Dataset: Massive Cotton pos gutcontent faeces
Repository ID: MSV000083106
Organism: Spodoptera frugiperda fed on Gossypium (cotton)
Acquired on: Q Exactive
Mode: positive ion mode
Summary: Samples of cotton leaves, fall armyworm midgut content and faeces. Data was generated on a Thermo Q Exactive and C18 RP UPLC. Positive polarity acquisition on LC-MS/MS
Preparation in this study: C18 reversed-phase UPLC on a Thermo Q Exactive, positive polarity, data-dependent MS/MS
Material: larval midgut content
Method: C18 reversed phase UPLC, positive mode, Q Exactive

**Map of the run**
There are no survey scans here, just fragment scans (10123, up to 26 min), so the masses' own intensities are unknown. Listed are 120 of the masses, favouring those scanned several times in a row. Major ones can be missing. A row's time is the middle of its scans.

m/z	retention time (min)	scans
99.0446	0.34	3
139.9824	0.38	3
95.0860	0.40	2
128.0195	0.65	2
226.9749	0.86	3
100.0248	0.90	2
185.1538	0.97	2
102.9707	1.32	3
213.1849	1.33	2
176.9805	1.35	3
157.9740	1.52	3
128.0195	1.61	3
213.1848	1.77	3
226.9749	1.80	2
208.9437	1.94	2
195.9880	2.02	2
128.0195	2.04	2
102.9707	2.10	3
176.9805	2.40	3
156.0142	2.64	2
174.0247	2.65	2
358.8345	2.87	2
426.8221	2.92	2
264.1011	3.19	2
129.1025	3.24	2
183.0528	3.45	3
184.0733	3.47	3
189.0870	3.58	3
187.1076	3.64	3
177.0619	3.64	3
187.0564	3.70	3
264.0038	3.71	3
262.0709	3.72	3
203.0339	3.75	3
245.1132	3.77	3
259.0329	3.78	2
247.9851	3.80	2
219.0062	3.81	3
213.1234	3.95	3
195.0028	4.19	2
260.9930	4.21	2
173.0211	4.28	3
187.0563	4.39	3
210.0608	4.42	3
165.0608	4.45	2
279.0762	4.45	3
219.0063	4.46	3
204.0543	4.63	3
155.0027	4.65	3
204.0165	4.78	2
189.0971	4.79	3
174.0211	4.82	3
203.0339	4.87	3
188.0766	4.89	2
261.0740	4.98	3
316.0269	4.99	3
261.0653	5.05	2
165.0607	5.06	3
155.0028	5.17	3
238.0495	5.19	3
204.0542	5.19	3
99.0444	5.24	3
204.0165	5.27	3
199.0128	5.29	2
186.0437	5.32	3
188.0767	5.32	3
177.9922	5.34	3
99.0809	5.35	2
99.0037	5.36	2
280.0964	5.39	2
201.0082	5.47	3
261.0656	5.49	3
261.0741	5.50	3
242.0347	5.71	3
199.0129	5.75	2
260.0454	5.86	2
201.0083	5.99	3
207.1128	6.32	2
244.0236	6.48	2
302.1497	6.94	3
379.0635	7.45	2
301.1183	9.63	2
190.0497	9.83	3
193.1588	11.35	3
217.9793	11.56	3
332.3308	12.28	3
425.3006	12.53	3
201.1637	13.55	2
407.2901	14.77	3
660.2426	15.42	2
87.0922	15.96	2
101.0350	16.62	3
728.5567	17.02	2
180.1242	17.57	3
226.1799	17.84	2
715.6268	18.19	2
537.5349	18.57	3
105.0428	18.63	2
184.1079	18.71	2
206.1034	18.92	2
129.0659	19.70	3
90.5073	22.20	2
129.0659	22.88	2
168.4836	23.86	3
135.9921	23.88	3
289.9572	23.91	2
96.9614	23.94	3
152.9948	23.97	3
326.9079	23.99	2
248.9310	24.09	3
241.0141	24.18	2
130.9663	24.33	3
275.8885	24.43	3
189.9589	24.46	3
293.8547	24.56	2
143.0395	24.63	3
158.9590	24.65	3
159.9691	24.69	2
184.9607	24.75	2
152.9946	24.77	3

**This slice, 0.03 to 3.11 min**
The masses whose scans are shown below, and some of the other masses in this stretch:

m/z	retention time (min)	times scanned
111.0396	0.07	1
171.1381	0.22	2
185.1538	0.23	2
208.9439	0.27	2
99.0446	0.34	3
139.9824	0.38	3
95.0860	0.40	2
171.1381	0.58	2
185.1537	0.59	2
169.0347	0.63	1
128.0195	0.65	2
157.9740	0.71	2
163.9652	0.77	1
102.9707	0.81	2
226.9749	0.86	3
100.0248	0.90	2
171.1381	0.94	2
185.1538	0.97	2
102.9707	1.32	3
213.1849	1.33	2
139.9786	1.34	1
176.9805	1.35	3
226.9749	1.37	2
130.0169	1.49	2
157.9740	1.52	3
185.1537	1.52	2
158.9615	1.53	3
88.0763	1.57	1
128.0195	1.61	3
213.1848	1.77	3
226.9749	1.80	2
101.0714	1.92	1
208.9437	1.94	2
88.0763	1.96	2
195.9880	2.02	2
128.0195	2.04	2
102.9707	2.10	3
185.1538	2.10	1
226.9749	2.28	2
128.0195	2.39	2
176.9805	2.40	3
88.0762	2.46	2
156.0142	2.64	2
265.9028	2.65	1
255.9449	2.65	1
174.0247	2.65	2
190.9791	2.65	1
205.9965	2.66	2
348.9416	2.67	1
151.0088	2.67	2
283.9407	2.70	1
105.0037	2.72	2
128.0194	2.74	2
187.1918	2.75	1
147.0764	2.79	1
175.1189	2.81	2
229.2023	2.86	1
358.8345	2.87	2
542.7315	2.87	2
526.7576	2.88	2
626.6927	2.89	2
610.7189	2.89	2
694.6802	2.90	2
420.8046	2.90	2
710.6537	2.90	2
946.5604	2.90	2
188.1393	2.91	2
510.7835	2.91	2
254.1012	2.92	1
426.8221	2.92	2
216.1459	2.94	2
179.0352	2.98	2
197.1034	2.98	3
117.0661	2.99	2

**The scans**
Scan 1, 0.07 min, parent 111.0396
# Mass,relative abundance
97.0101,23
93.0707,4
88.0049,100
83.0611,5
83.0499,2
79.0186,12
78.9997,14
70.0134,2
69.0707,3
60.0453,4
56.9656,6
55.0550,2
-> No formula scored well. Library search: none.

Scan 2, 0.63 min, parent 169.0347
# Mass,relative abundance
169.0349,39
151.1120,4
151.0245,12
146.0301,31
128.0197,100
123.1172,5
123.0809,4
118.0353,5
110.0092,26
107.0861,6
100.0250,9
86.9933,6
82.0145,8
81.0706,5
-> Precursor loses H2O to 151.0245. No formula scored well. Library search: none.

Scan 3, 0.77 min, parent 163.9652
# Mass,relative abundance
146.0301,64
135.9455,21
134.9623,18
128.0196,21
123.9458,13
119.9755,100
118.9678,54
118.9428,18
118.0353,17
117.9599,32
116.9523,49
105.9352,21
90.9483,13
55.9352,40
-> Reads as inorganic or metal-containing ion. (p = 0.80)

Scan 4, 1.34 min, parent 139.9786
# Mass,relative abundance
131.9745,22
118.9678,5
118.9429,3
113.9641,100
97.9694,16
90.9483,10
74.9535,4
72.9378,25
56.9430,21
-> Reads as inorganic or metal-containing ion. (p = 0.80)

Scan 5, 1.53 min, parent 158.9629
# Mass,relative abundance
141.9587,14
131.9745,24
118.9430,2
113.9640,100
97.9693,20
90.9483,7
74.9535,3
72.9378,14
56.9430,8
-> Reads as salt cluster ion. (p = 0.80)

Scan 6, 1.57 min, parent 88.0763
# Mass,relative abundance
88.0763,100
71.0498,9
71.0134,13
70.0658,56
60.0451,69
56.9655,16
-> Likely formula C4H9NO ([M+H]+, ion C4H10NO+). (p = 0.91).
Assigned peaks:
60.0451: C2H6NO+ (loss of C2H4)
70.0658: C4H8N+ (loss of H2O)
71.0498: C4H7O+ (loss of NH3)
88.0763: precursor
Possible structures for C4H9NO [M+H]+ (probability):
N-ethylacetamide, CCNC(C)=O 43%
3-methylazetidin-2-ol, CC1CNC1O 6%
1-methylazetidin-2-ol, CN1CCC1O 6%
2-methylazetidin-2-ol, CC1(O)CCN1 4%
something else 41%

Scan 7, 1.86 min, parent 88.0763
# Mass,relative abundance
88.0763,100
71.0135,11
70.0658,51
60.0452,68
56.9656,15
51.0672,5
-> Likely formula C4H9NO ([M+H]+, ion C4H10NO+). (p = 0.91).
Assigned peaks:
60.0452: C2H6NO+ (loss of C2H4)
70.0658: C4H8N+ (loss of H2O)
88.0763: precursor
Possible structures for C4H9NO [M+H]+ (probability):
N-ethylacetamide, CCNC(C)=O 43%
3-methylazetidin-2-ol, CC1CNC1O 6%
1-methylazetidin-2-ol, CN1CCC1O 6%
2-methylazetidin-2-ol, CC1(O)CCN1 4%
something else 41%

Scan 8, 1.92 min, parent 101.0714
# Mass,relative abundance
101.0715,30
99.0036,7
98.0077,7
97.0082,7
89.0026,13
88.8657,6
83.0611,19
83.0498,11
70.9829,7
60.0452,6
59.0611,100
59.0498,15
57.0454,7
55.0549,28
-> Likely formula C4H8N2O ([M+H]+, ion C4H9N2O+). (p = 0.95).
Assigned peaks:
57.0454: C2H5N2+ (loss of C2H4O)
59.0498: C3H7O+ (loss of CH2N2)
59.0611: C2H7N2+ (loss of C2H2O)
60.0452: C2H6NO+ (loss of C2H3N)
83.0611: C4H7N2+ (loss of H2O)
101.0715: precursor
Possible structures for C4H8N2O [M+H]+ (probability):
N'-ethenylacetohydrazide, C=CNNC(C)=O 11%
something else 89%

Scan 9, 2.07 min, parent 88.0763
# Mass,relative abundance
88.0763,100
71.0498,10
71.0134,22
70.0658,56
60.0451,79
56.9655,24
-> Likely formula C4H9NO ([M+H]+, ion C4H10NO+). (p = 0.91).
Assigned peaks:
60.0451: C2H6NO+ (loss of C2H4)
70.0658: C4H8N+ (loss of H2O)
71.0498: C4H7O+ (loss of NH3)
88.0763: precursor
Possible structures for C4H9NO [M+H]+ (probability):
N-ethylacetamide, CCNC(C)=O 43%
3-methylazetidin-2-ol, CC1CNC1O 6%
1-methylazetidin-2-ol, CN1CCC1O 6%
2-methylazetidin-2-ol, CC1(O)CCN1 4%
something else 41%

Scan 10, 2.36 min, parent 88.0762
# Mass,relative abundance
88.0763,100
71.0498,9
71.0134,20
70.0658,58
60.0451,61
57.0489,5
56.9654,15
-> Likely formula C4H9NO ([M+H]+, ion C4H10NO+). (p = 0.91).
Assigned peaks:
60.0451: C2H6NO+ (loss of C2H4)
70.0658: C4H8N+ (loss of H2O)
71.0498: C4H7O+ (loss of NH3)
88.0763: precursor
Possible structures for C4H9NO [M+H]+ (probability):
N-ethylacetamide, CCNC(C)=O 43%
3-methylazetidin-2-ol, CC1CNC1O 6%
1-methylazetidin-2-ol, CN1CCC1O 6%
2-methylazetidin-2-ol, CC1(O)CCN1 4%
something else 41%

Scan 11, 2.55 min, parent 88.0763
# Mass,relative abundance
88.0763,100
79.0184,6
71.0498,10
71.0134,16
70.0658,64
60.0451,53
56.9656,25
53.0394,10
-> Likely formula C4H9NO ([M+H]+, ion C4H10NO+). (p = 0.91).
Assigned peaks:
53.0394: C4H5+ (loss of H2O + NH3)
60.0451: C2H6NO+ (loss of C2H4)
70.0658: C4H8N+ (loss of H2O)
71.0498: C4H7O+ (loss of NH3)
88.0763: precursor
Possible structures for C4H9NO [M+H]+ (probability):
N-ethylacetamide, CCNC(C)=O 43%
3-methylazetidin-2-ol, CC1CNC1O 6%
1-methylazetidin-2-ol, CN1CCC1O 6%
2-methylazetidin-2-ol, CC1(O)CCN1 4%
something else 41%

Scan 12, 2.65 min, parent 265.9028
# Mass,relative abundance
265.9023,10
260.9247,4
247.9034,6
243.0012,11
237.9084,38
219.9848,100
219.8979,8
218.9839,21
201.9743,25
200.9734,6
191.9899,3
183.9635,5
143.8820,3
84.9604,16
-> Reads as inorganic or metal-containing ion. (p = 0.80)

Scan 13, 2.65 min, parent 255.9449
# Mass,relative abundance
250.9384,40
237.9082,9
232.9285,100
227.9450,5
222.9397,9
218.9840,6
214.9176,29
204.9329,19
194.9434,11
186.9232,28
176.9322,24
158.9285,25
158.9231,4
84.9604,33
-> Reads as inorganic or metal-containing ion. (p = 0.80)

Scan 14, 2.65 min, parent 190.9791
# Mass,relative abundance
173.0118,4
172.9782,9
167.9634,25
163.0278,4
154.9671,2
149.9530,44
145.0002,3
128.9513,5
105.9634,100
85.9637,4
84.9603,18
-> Reads as inorganic or metal-containing ion. (p = 0.80)

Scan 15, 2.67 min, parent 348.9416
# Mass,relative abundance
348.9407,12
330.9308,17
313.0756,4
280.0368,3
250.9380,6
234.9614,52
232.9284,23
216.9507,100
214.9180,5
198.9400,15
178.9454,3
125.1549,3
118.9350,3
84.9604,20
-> Reads as inorganic or metal-containing ion. (p = 0.80)

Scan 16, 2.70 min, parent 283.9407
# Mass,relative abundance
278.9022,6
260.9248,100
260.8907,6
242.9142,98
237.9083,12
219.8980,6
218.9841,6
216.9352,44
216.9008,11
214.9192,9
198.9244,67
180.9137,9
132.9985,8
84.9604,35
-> Reads as inorganic or metal-containing ion. (p = 0.80)

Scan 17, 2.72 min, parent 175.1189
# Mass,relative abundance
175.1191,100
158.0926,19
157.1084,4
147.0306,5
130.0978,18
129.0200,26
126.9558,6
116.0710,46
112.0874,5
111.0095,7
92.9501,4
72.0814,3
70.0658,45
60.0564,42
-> Tentative: Arginine (C6H14N4O2, [M+H]+), NC(N)=NCCCC(N)C(=O)O, or a close isomer. Belongs to Organic acids and derivatives > Carboxylic acids and derivatives.
Assigned peaks:
70.0658: C4H8N+ (loss of C2H7N3O2)
72.0814: C4H10N+ (loss of C2H5N3O2)
112.0874: C5H10N3+ (loss of CH5NO2)
116.0710: C5H10NO2+ (loss of CH5N3)
130.0978: C5H12N3O+ (loss of CH3NO)
157.1084: C6H13N4O+ (loss of H2O)
158.0926: C6H12N3O2+ (loss of NH3)
175.1191: precursor

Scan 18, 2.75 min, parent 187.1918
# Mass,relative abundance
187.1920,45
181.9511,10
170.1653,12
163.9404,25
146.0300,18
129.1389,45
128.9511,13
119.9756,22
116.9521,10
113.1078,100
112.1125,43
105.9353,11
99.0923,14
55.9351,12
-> Likely formula C9H22N4 ([M+H]+, ion C9H23N4+). (p = 0.97).
Assigned peaks:
99.0923: C5H11N2+ (loss of C4H12N2)
112.1125: C7H14N+ (loss of C2H9N3)
113.1078: C6H13N2+ (loss of C3H10N2)
129.1389: C7H17N2+ (loss of C2H6N2)
170.1653: C9H20N3+ (loss of NH3)
187.1920: precursor

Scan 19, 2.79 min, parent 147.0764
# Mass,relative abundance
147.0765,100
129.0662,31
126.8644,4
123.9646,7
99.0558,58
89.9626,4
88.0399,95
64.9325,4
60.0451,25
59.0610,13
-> Likely formula C5H10N2O3 ([M+H]+, ion C5H11N2O3+). (p = 0.85).
Assigned peaks:
59.0610: C2H7N2+ (loss of C3H4O3)
60.0451: C2H6NO+ (loss of C3H5NO2)
88.0399: C3H6NO2+ (loss of C2H5NO)
99.0558: C4H7N2O+ (loss of CH4O2)
129.0662: C5H9N2O2+ (loss of H2O)
147.0765: precursor

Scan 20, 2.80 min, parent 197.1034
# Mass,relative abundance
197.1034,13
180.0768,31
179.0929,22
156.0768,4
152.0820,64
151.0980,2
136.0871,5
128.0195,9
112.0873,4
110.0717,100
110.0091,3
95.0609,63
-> Likely formula C8H12N4O2 ([M+H]+, ion C8H13N4O2+). (p = 0.76). Likely class: Carboxylic acids and derivatives.
Assigned peaks:
95.0609: C5H7N2+ (loss of C3H6N2O2)
110.0717: C5H8N3+ (loss of C3H5NO2)
136.0871: C7H10N3+ (loss of CH3NO2)
152.0820: C7H10N3O+ (loss of CH3NO)
156.0768: C6H10N3O2+ (loss of C2H3N)
179.0929: C8H11N4O+ (loss of H2O)
180.0768: C8H10N3O2+ (loss of NH3)
197.1034: precursor

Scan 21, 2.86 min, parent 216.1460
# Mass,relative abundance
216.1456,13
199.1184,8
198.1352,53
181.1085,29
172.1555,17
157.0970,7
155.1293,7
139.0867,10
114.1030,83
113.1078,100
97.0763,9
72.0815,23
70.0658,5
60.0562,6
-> Likely formula C8H17N5O2 ([M+H]+, ion C8H18N5O2+). (p = 0.93).
Assigned peaks:
70.0658: C4H8N+ (loss of C4H10N4O2)
72.0815: C4H10N+ (loss of C4H8N4O2)
97.0763: C5H9N2+ (loss of C3H9N3O2)
113.1078: C6H13N2+ (loss of C2H5N3O2)
114.1030: C5H12N3+ (loss of C3H6N2O2)
139.0867: C7H11N2O+ (loss of CH7N3O)
155.1293: C7H15N4+ (loss of CH3NO2)
157.0970: C7H13N2O2+ (loss of CH5N3)
172.1555: C7H18N5+ (loss of CO2)
181.1085: C8H13N4O+ (loss of H2O + NH3)
198.1352: C8H16N5O+ (loss of H2O)
216.1456: precursor

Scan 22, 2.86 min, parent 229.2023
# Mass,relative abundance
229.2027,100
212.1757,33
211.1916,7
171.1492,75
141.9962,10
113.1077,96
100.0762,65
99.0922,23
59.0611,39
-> Likely formula C11H24N4O ([M+H]+, ion C11H25N4O+). (p = 0.87). Likely class: Carboxylic acids and derivatives.
Assigned peaks:
59.0611: C2H7N2+ (loss of C9H18N2O)
99.0922: C5H11N2+ (loss of C6H14N2O)
100.0762: C5H10NO+ (loss of C6H15N3)
113.1077: C6H13N2+ (loss of C5H12N2O)
171.1492: C9H19N2O+ (loss of C2H6N2)
211.1916: C11H23N4+ (loss of H2O)
212.1757: C11H22N3O+ (loss of NH3)
229.2027: precursor
Possible structures for C11H24N4O [M+H]+ (probability):
CC(=N)NCCCCNCCCNC(C)=O (in silico) 13%
something else 87%

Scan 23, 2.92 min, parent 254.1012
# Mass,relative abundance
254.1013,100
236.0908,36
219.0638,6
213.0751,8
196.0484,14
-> Appears at about the same time as scan 21, and together they fit one molecule, C8H17N5O2, as [M+H]+ there and [M+K]+ here. That would make the ion C8H17KN5O2+.
Assigned peaks:
196.0484: C6H11KN3O2+ (loss of C2H6N2)
213.0751: C6H14KN4O2+ (loss of C2H3N)
236.0908: C8H15KN5O+ (loss of H2O)
254.1013: precursor

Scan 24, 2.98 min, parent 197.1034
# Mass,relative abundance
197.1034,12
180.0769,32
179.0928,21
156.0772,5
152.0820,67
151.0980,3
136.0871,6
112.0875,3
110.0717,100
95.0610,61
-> Likely formula C8H12N4O2 ([M+H]+, ion C8H13N4O2+). (p = 0.76).
Assigned peaks:
95.0610: C5H7N2+ (loss of C3H6N2O2)
110.0717: C5H8N3+ (loss of C3H5NO2)
136.0871: C7H10N3+ (loss of CH3NO2)
152.0820: C7H10N3O+ (loss of CH3NO)
156.0772: C6H10N3O2+ (loss of C2H3N)
179.0928: C8H11N4O+ (loss of H2O)
180.0769: C8H10N3O2+ (loss of NH3)
197.1034: precursor

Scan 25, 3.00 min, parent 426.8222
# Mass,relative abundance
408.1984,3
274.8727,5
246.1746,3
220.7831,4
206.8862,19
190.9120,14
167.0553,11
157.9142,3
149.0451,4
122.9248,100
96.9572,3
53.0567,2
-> Reads as inorganic or metal-containing ion. (p = 0.80)

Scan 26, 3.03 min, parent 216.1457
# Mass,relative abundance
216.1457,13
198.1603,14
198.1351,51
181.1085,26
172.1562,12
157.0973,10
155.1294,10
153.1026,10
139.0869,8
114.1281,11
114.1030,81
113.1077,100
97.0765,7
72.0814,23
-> Likely formula C8H17N5O2 ([M+H]+, ion C8H18N5O2+). (p = 0.94).
Assigned peaks:
72.0814: C4H10N+ (loss of C4H8N4O2)
97.0765: C5H9N2+ (loss of C3H9N3O2)
113.1077: C6H13N2+ (loss of C2H5N3O2)
114.1030: C5H12N3+ (loss of C3H6N2O2)
139.0869: C7H11N2O+ (loss of CH7N3O)
155.1294: C7H15N4+ (loss of CH3NO2)
157.0973: C7H13N2O2+ (loss of CH5N3)
172.1562: C7H18N5+ (loss of CO2)
181.1085: C8H13N4O+ (loss of H2O + NH3)
198.1351: C8H16N5O+ (loss of H2O)
216.1457: precursor

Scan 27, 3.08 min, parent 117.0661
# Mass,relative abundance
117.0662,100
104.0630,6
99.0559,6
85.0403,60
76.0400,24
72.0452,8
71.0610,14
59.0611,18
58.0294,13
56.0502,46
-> Ion formula C4H9N2O2+; adduct and structure open. (p = 1.00). Likely class: Carboxylic acids and derivatives.
Assigned peaks:
56.0502: C3H6N+ (loss of CH3NO2)
58.0294: C2H4NO+ (loss of C2H5NO)
59.0611: C2H7N2+ (loss of C2H2O2)
71.0610: C3H7N2+ (loss of CH2O2)
72.0452: C3H6NO+ (loss of CH3NO)
76.0400: C2H6NO2+ (loss of C2H3N)
85.0403: C3H5N2O+ (loss of CH4O)
99.0559: C4H7N2O+ (loss of H2O)
117.0662: precursor

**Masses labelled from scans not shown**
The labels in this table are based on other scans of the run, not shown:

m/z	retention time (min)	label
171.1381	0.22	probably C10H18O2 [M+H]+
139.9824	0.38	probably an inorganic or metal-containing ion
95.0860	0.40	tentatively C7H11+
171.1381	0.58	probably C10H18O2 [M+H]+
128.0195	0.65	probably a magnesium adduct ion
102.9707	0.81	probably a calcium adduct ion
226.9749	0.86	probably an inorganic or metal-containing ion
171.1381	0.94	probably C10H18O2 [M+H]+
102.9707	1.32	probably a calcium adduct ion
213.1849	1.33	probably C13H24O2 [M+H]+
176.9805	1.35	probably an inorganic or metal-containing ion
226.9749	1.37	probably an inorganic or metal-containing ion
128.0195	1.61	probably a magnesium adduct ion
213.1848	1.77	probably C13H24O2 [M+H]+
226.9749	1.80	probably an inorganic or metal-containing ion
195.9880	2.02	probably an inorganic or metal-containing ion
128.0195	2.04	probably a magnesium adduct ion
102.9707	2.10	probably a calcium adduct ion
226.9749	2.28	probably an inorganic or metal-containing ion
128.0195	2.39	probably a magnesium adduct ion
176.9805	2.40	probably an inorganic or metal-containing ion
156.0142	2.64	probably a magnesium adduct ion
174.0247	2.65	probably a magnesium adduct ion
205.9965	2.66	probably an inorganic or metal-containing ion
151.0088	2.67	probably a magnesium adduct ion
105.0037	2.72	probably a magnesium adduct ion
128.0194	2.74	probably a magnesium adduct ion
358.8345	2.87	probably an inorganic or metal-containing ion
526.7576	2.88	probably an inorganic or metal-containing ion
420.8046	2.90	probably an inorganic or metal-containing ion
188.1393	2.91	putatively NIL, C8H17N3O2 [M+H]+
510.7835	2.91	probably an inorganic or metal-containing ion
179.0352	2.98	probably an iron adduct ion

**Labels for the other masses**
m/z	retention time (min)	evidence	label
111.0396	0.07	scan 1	unknown
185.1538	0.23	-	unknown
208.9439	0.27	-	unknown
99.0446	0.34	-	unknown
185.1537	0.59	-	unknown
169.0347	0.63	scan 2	unknown
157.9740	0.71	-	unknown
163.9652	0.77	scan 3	probably an inorganic or metal-containing ion
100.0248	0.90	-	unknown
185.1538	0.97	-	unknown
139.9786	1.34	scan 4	probably an inorganic or metal-containing ion
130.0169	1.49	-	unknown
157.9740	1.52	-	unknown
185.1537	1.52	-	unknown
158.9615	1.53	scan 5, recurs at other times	probably a salt cluster ion (perhaps background, or a peak's tail)
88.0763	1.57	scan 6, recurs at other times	probably C4H9NO [M+H]+ (perhaps background, or a peak's tail)
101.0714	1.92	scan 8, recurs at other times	probably C4H8N2O [M+H]+ (perhaps background, or a peak's tail)
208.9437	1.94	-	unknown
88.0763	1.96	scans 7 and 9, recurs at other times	probably C4H9NO [M+H]+ (perhaps background, or a peak's tail)
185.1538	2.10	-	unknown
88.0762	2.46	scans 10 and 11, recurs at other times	probably C4H9NO [M+H]+ (perhaps background, or a peak's tail)
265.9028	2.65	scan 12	probably an inorganic or metal-containing ion
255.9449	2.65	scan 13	probably an inorganic or metal-containing ion
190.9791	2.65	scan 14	probably an inorganic or metal-containing ion
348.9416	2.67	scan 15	probably an inorganic or metal-containing ion
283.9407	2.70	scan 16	probably an inorganic or metal-containing ion
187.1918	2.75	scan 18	probably C9H22N4 [M+H]+
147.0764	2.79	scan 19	probably C5H10N2O3 [M+H]+
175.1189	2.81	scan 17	tentatively Arginine or an isomer, C6H14N4O2 [M+H]+
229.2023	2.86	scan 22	probably C11H24N4O [M+H]+
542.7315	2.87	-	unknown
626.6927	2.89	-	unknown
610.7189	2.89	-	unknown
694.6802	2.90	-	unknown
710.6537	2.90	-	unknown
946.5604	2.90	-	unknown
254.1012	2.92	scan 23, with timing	probably [M+K]+ of the molecule that gives 216.1459 (C8H17N5O2)
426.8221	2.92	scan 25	probably an inorganic or metal-containing ion
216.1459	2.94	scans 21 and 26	probably C8H17N5O2 [M+H]+
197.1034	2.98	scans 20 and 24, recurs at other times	probably C8H12N4O2 [M+H]+ (perhaps background, or a peak's tail)
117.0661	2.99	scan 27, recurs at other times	C4H9N2O2+ (perhaps background, or a peak's tail)

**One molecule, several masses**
- At 2.94 min, 2 masses probably come from one molecule, C8H17N5O2: 216.1459 [M+H]+ and 254.1012 [M+K]+.